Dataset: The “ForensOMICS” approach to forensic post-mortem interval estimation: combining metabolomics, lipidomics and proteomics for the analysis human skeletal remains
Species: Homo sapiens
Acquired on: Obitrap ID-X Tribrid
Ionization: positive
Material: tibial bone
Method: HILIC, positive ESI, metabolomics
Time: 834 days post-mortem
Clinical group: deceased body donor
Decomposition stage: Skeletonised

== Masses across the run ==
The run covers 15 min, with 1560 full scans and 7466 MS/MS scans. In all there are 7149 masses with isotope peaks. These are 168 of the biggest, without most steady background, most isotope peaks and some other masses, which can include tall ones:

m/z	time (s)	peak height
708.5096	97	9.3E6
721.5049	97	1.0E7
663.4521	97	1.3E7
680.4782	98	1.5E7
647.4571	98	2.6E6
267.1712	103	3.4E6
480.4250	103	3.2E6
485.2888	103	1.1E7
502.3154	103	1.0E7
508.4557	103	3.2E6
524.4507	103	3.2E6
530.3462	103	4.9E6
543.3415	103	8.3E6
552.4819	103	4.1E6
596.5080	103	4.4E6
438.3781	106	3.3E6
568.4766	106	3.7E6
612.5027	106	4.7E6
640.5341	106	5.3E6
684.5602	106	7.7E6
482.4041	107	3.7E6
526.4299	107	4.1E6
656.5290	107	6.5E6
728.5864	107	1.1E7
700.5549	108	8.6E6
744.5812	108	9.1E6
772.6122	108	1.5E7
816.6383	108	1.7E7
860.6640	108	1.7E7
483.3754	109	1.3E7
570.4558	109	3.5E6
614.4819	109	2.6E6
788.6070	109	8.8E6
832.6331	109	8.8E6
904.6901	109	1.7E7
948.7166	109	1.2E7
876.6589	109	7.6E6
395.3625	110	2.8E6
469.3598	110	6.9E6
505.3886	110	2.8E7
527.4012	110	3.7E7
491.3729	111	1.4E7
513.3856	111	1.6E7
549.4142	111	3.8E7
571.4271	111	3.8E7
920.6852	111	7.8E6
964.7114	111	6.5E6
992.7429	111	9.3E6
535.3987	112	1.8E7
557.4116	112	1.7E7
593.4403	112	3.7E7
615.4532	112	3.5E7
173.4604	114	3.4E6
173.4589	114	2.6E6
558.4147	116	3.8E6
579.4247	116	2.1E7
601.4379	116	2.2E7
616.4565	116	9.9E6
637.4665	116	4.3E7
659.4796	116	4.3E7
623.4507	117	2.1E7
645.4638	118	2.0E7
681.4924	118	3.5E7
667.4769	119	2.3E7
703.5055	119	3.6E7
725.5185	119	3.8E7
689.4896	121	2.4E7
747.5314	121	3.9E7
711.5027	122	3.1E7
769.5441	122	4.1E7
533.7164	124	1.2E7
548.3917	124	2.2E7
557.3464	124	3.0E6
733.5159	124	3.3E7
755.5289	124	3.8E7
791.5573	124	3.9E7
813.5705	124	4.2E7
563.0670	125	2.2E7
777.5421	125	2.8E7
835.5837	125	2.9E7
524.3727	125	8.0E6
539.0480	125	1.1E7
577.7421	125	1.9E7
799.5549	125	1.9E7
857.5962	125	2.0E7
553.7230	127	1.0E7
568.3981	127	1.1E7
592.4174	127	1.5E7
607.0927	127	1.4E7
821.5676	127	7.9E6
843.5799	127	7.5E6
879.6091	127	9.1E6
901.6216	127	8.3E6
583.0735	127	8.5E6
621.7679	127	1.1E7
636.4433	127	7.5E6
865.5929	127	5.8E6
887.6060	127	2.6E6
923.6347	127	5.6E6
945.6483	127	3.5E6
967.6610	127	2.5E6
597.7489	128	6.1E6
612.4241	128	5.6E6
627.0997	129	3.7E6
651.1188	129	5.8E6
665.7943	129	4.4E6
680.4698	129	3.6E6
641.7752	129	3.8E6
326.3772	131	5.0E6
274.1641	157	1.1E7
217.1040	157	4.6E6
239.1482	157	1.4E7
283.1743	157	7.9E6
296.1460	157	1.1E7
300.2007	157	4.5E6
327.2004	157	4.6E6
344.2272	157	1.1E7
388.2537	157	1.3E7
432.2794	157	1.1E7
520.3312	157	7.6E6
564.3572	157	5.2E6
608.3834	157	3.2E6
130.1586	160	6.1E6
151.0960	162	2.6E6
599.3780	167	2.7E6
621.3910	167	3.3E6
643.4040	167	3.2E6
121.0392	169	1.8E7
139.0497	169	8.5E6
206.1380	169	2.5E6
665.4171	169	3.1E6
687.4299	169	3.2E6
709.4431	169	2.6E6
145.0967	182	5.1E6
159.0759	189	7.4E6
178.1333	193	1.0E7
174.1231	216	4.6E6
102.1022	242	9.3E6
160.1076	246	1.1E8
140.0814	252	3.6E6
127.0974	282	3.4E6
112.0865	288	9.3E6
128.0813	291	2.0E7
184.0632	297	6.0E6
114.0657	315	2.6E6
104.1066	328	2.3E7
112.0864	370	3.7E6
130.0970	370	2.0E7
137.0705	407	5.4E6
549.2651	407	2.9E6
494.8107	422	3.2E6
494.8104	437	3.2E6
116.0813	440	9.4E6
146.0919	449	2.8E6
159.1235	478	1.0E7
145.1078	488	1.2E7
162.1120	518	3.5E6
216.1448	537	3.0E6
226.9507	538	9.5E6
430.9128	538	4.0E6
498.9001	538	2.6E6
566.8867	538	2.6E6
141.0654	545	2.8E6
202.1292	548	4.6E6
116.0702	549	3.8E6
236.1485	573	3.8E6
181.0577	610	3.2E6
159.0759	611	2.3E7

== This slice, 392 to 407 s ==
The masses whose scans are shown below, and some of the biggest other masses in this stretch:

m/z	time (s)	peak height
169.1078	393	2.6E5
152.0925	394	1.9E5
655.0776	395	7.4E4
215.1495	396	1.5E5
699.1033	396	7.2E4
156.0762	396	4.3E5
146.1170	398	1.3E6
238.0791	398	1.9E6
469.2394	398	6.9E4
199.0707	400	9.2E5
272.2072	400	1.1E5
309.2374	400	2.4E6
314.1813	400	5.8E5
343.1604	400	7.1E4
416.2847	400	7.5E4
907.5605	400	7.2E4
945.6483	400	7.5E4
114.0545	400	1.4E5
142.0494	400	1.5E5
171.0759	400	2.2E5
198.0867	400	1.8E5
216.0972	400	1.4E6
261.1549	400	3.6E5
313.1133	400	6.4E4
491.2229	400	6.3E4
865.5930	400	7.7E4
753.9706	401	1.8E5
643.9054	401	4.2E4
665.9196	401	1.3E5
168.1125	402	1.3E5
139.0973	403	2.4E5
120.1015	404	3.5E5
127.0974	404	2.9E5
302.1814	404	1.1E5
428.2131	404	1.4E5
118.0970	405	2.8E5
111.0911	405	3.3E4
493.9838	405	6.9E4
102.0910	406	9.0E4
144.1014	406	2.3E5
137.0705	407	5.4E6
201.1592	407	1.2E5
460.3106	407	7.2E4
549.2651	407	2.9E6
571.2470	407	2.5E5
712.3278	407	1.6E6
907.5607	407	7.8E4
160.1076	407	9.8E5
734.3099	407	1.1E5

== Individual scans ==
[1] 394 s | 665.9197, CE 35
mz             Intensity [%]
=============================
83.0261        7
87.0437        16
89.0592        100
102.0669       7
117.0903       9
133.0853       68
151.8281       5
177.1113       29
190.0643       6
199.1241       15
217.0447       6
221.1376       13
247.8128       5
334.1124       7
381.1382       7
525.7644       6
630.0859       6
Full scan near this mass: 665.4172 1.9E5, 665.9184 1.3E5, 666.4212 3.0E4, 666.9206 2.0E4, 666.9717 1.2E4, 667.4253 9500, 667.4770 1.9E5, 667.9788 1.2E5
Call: Formula: undetermined. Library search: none. The spectrum may be mixed.

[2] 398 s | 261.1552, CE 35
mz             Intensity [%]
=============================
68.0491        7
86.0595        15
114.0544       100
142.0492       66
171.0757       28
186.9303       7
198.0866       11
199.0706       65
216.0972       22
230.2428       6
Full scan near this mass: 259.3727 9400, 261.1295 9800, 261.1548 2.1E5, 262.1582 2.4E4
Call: Best ion formula, uncertain: C10H21N4O4+. Confidence 0.88. Likely class: Carboxylic acids and derivatives.
Assigned peaks: 68.0491 C4H6N+ | 86.0595 C4H8NO+ | 114.0544 C5H8NO2+ | 142.0492 C6H8NO3+ | 171.0757 C7H11N2O3+ loss of C3H10N2O | 198.0866 C8H12N3O3+ | 216.0972 C8H14N3O4+ loss of C2H7N

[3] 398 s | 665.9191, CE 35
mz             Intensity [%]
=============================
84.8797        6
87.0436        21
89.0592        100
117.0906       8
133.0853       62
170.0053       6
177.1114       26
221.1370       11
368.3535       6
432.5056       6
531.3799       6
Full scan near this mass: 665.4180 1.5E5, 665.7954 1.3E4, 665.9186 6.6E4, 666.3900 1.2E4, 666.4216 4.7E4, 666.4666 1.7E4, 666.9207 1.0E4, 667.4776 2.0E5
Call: Formula: undetermined. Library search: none. The spectrum may be mixed.

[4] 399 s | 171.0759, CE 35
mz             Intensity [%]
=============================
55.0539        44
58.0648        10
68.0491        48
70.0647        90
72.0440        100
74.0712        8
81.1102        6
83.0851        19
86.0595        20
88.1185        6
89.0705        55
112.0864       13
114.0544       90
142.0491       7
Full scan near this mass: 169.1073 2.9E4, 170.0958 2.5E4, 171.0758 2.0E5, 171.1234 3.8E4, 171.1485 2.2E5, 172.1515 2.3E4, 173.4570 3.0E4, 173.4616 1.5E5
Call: Elutes with scan 2, which has this ion among its fragments, so it may be a piece formed before the scan. Going by this scan only: Composition C7H11N2O3+; not identified further. Confidence 0.99.
Assigned peaks: 55.0539 C4H7+ | 58.0648 C3H8N+ | 68.0491 C4H6N+ | 70.0647 C4H8N+ | 72.0440 C3H6NO+ loss of C4H5NO2 | 83.0851 C6H11+ loss of CN2O3 | 86.0595 C4H8NO+ loss of C3H3NO2 | 89.0705 C3H9N2O+ loss of C4H2O2 | 114.0544 C5H8NO2+ loss of C2H3NO | 142.0491 C6H8NO3+ loss of CH3N

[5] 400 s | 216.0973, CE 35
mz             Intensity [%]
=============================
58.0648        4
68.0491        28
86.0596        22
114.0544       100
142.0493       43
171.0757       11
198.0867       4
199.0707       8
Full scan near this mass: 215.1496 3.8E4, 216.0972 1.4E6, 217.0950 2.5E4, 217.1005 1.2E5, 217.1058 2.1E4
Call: Likely formula C8H13N3O4 ([M+H]+, ion C8H14N3O4+). Confidence 0.99. Likely class: Carboxylic acids and derivatives.
Assigned peaks: 58.0648 C3H8N+ | 68.0491 C4H6N+ | 86.0596 C4H8NO+ | 114.0544 C5H8NO2+ | 142.0493 C6H8NO3+ loss of C2H6N2O | 171.0757 C7H11N2O3+ loss of CH3NO | 199.0707 C8H11N2O4+ loss of NH3
Candidates for C8H13N3O4 [M+H]+, with the chance of each: 12% NC(=O)CNC(=O)C1CC(O)CN1C=O (in silico) | 4% NC(=O)CNC(=O)CN1CC(O)CC1=O | 84% none of these

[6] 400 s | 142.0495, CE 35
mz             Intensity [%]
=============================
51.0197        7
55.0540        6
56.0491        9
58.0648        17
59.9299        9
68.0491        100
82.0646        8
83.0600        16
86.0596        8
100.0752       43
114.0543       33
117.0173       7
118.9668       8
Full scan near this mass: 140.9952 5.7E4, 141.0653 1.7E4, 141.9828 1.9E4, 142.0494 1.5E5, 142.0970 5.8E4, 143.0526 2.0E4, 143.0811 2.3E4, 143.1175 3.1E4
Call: Appears at about the same time as scan 5, whose fragments include this mass, so it may be a piece broken off in the ion source. Without that clue: Composition C6H8NO3+; not identified further. Confidence 0.98.
Assigned peaks: 55.0540 C4H7+ loss of C2HNO3 | 56.0491 C3H6N+ loss of C3H2O3 | 58.0648 C3H8N+ loss of C3O3 | 68.0491 C4H6N+ loss of C2H2O3 | 86.0596 C4H8NO+ loss of C2O2 | 114.0543 C5H8NO2+ loss of CO

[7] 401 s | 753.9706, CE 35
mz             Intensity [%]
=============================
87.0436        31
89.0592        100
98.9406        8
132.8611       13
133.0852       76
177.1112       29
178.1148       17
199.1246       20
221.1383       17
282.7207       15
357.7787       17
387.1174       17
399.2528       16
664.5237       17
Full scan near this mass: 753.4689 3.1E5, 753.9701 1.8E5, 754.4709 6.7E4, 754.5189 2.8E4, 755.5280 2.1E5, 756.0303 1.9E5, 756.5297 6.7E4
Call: Formula: undetermined. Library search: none. The spectrum may be mixed.

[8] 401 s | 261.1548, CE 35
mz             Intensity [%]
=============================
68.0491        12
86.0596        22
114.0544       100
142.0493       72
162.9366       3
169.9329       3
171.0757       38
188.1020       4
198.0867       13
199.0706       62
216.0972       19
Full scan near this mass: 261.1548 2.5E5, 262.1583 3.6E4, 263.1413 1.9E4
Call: Best ion formula, uncertain: C10H21N4O4+. Confidence 0.88. Likely class: Carboxylic acids and derivatives.
Assigned peaks: 68.0491 C4H6N+ | 86.0596 C4H8NO+ | 114.0544 C5H8NO2+ | 142.0493 C6H8NO3+ | 171.0757 C7H11N2O3+ loss of C3H10N2O | 198.0867 C8H12N3O3+ | 216.0972 C8H14N3O4+ loss of C2H7N

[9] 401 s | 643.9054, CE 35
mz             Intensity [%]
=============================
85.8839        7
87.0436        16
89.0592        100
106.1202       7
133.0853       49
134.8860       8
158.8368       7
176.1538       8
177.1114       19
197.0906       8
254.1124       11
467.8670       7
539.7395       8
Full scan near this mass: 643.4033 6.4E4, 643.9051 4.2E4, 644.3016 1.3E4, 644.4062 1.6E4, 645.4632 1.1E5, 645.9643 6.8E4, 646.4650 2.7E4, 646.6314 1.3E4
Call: Formula: undetermined. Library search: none. The spectrum may be mixed.

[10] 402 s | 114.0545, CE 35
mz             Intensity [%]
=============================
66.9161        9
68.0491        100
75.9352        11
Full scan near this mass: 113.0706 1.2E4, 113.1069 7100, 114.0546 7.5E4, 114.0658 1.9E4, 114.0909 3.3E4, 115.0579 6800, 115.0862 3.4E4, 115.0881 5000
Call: Composition C5H8NO2+; not identified further. Confidence 0.99. Likely class: Carboxylic acids and derivatives.
Assigned peaks: 68.0491 C4H6N+ loss of CH2O2
Candidates for C5H7NO2 [M+H]+, with the chance of each: 4% 4-methylideneazetidine-2-carboxylic acid, C=C1CC(C(=O)O)N1 | 4% 2,5-Dihydro-1H-pyrrole-2-carboxylic acid, O=C(O)C1C=CCN1 | 3% Propargylglycine, C#CCC(N)C(=O)O | 89% none of these

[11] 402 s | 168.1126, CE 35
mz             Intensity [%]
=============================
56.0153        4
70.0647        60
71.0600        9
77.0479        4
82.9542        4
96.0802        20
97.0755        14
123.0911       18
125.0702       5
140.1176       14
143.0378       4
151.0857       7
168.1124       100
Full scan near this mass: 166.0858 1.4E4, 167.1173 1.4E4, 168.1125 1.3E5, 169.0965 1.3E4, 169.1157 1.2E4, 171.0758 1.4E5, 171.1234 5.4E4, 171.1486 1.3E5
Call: Composition C8H14N3O+; not identified further. Confidence 1.00.
Assigned peaks: 70.0647 C4H8N+ loss of C4H6N2O | 71.0600 C3H7N2+ loss of C5H7NO | 96.0802 C6H10N+ loss of C2H4N2O | 97.0755 C5H9N2+ loss of C3H5NO | 123.0911 C7H11N2+ loss of CH3NO | 125.0702 C6H9N2O+ loss of C2H5N | 140.1176 C7H14N3+ loss of CO | 151.0857 C8H11N2O+ loss of NH3 | 168.1124 precursor

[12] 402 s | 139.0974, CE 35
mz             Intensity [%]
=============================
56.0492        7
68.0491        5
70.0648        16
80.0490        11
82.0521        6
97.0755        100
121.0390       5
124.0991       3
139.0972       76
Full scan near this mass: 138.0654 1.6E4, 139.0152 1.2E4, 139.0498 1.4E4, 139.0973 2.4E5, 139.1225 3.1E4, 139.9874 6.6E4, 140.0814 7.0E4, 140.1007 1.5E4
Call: Likely formula C6H10N4 ([M+H]+, ion C6H11N4+). Confidence 0.89.
Assigned peaks: 56.0492 C3H6N+ loss of C3H5N3 | 68.0491 C4H6N+ loss of C2H5N3 | 70.0648 C4H8N+ loss of C2H3N3 | 80.0490 C5H6N+ loss of CH5N3 | 97.0755 C5H9N2+ loss of CH2N2 | 139.0972 precursor
Candidates for C6H10N4 [M+H]+, with the chance of each: 10% 3,5-dimethylpyrazole-1-carboximidamide, Cc1cc(C)n(C(=N)N)n1 | 4% 1,7-dimethyl-3H-1,3,5-triazepin-2-imine, CC1=CN=CNC(=N)N1C | 86% none of these

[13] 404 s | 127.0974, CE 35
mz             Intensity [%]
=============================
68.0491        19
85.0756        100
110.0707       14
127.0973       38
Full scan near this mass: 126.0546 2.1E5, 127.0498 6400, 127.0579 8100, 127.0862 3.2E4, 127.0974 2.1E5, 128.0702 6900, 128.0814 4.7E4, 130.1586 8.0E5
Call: Likely formula C5H10N4 ([M+H]+, ion C5H11N4+). Confidence 0.87. Likely class: Organonitrogen compounds.
Assigned peaks: 68.0491 C4H6N+ loss of CH5N3 | 85.0756 C4H9N2+ loss of CH2N2 | 110.0707 C5H8N3+ loss of NH3 | 127.0973 precursor
Candidates for C5H10N4 [M+H]+, with the chance of each: 31% 2-(3-cyanopropyl)guanidine, N#CCCCN=C(N)N | 4% 5,6-dihydro-1H-pyridazine-2-carboximidamide, N=C(N)N1C=CCCN1 | 65% none of these

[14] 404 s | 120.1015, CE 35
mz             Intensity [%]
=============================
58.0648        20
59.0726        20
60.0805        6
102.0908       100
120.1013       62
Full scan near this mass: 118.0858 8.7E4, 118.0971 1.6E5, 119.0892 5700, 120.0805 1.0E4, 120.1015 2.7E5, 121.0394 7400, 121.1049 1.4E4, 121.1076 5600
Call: Composition C5H14NO2+; not identified further. Confidence 1.00. Likely class: Organonitrogen compounds.
Assigned peaks: 58.0648 C3H8N+ loss of C2H6O2 | 60.0805 C3H10N+ loss of C2H4O2 | 102.0908 C5H12NO+ loss of H2O | 120.1013 precursor
Candidates for C5H13NO2 [M+H]+, with the chance of each: 47% 1-hydroxy-2-(trimethylazaniumyl)ethanolate, C[N+](C)(C)CC([O-])O | 53% none of these

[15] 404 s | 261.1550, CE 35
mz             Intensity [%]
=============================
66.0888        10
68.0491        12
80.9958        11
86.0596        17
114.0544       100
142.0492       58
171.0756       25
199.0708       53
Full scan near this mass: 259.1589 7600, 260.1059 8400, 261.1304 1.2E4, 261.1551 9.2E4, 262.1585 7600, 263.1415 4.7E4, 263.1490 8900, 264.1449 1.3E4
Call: Best ion formula, uncertain: C10H21N4O4+. Confidence 0.88. Likely class: Carboxylic acids and derivatives.
Assigned peaks: 68.0491 C4H6N+ | 80.9958 C4HO2+ | 86.0596 C4H8NO+ | 114.0544 C5H8NO2+ | 142.0492 C6H8NO3+ | 171.0756 C7H11N2O3+ loss of C3H10N2O

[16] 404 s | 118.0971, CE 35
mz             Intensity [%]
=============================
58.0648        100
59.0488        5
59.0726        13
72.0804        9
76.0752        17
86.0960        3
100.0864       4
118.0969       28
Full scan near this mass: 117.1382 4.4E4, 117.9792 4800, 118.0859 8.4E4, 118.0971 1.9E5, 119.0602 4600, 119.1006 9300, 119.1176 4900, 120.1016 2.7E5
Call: Likely formula C4H11N3O ([M+H]+, ion C4H12N3O+). Confidence 0.98. Likely class: Organonitrogen compounds.
Assigned peaks: 58.0648 C3H8N+ loss of CH4N2O | 59.0488 C3H7O+ loss of CH5N3 | 76.0752 C3H10NO+ loss of CH2N2 | 118.0969 precursor
Candidates for C4H11N3O [M+H]+, with the chance of each: 26% 2-(3-hydroxypropyl)guanidine, N=C(N)NCCCO | 74% none of these

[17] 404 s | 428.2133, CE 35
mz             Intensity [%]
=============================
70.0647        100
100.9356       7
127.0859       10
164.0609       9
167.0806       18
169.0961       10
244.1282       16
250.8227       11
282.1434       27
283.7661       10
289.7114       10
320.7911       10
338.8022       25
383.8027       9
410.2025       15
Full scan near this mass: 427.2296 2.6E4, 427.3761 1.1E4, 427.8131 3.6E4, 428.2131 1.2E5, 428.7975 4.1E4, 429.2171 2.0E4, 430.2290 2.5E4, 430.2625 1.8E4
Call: Losses from the precursor: H2O to 410.2025. Formula: undetermined. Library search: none.

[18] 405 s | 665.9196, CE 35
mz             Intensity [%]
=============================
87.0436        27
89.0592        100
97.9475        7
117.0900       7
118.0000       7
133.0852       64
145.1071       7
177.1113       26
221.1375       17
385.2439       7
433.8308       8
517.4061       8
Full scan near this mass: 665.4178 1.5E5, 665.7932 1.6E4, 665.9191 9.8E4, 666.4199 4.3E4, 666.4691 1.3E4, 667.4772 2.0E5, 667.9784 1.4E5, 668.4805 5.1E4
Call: Formula: undetermined. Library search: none. The spectrum may be mixed.

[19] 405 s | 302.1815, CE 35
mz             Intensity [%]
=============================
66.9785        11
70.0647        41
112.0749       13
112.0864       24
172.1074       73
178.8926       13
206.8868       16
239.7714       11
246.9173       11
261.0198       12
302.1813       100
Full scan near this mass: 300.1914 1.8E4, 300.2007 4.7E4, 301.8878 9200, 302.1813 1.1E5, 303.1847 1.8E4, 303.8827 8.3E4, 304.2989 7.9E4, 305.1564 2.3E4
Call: Best ion formula, uncertain: C12H24N5O4+. Another ion of the same compound would help confirm this. Confidence 0.86.
Assigned peaks: 70.0647 C4H8N+ | 112.0749 C6H10NO+ | 112.0864 C5H10N3+ | 172.1074 C7H14N3O2+ | 302.1813 precursor

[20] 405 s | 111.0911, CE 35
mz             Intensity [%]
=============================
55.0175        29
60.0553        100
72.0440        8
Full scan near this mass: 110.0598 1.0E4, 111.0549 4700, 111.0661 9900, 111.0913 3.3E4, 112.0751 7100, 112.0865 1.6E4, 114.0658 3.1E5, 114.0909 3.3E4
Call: Best ion formula, uncertain: C6H11N2+. Possibly formed in the source. Much of the strong signal is not assigned to this ion.

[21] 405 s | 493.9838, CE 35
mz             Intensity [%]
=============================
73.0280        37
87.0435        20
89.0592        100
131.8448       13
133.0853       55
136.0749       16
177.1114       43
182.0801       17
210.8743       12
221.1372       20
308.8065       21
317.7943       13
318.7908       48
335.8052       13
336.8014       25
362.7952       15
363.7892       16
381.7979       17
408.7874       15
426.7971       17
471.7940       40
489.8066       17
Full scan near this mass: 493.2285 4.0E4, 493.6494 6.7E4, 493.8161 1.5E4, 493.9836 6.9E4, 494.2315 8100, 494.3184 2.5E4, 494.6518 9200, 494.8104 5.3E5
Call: Formula: undetermined. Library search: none. The spectrum may be mixed.

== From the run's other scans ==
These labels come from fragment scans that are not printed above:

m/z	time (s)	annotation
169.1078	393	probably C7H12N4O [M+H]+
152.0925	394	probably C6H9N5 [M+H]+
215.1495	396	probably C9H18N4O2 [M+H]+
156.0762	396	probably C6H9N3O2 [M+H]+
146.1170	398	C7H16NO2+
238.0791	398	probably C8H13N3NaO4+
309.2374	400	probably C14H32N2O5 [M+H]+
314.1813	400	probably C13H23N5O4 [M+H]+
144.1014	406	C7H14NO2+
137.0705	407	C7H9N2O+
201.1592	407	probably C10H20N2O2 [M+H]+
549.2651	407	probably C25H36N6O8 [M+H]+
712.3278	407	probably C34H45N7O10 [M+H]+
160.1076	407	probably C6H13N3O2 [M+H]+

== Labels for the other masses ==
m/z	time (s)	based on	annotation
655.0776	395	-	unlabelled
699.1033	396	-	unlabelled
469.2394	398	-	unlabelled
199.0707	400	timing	probably [M+H-NH3]+ of the molecule that gives 216.0972 (C8H13N3O4)
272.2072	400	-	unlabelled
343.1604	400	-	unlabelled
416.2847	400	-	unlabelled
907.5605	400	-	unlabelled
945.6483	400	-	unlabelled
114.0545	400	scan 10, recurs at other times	C5H8NO2+ (perhaps background, or a peak's tail)
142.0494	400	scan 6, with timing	C6H8NO3+, probably an in-source fragment of the molecule that gives 216.0972 (C8H13N3O4)
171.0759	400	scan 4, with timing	C7H11N2O3+, probably an in-source fragment of the molecule that gives 216.0972 (C8H13N3O4)
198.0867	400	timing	probably [M+H-H2O]+ of the molecule that gives 216.0972 (C8H13N3O4)
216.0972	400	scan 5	probably C8H13N3O4 [M+H]+
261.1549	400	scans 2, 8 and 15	tentatively C10H21N4O4+
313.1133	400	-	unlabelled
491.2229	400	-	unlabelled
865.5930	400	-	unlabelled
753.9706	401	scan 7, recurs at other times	unlabelled (perhaps background, or a peak's tail)
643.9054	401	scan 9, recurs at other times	unlabelled (perhaps background, or a peak's tail)
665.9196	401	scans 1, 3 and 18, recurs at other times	unlabelled (perhaps background, or a peak's tail)
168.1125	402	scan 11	C8H14N3O+
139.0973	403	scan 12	probably C6H10N4 [M+H]+
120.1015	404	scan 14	C5H14NO2+
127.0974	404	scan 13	probably C5H10N4 [M+H]+
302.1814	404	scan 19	tentatively C12H24N5O4+
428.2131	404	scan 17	unlabelled
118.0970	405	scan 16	probably C4H11N3O [M+H]+
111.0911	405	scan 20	tentatively C6H11N2+ (the spectrum may be mixed)
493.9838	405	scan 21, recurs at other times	unlabelled (perhaps background, or a peak's tail)
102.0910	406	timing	probably an in-source fragment of the molecule that gives 120.1015 (C5H14NO2+)
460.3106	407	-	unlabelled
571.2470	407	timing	probably [M+Na]+ of the molecule that gives 549.2651 (C25H36N6O8)
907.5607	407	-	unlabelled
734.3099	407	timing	probably [M+Na]+ of the molecule that gives 712.3278 (C34H45N7O10)

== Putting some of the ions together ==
- At 400 s, 5 masses probably come from one molecule, C8H13N3O4: 216.0972 [M+H]+, 198.0867 [M+H-H2O]+, 199.0707 [M+H-NH3]+, 142.0494 fragment and 171.0759 fragment.
- At 407 s, 2 masses probably come from one molecule, C25H36N6O8: 549.2651 [M+H]+ and 571.2470 [M+Na]+.
- At 407 s, 2 masses probably come from one molecule, C34H45N7O10: 712.3278 [M+H]+ and 734.3099 [M+Na]+.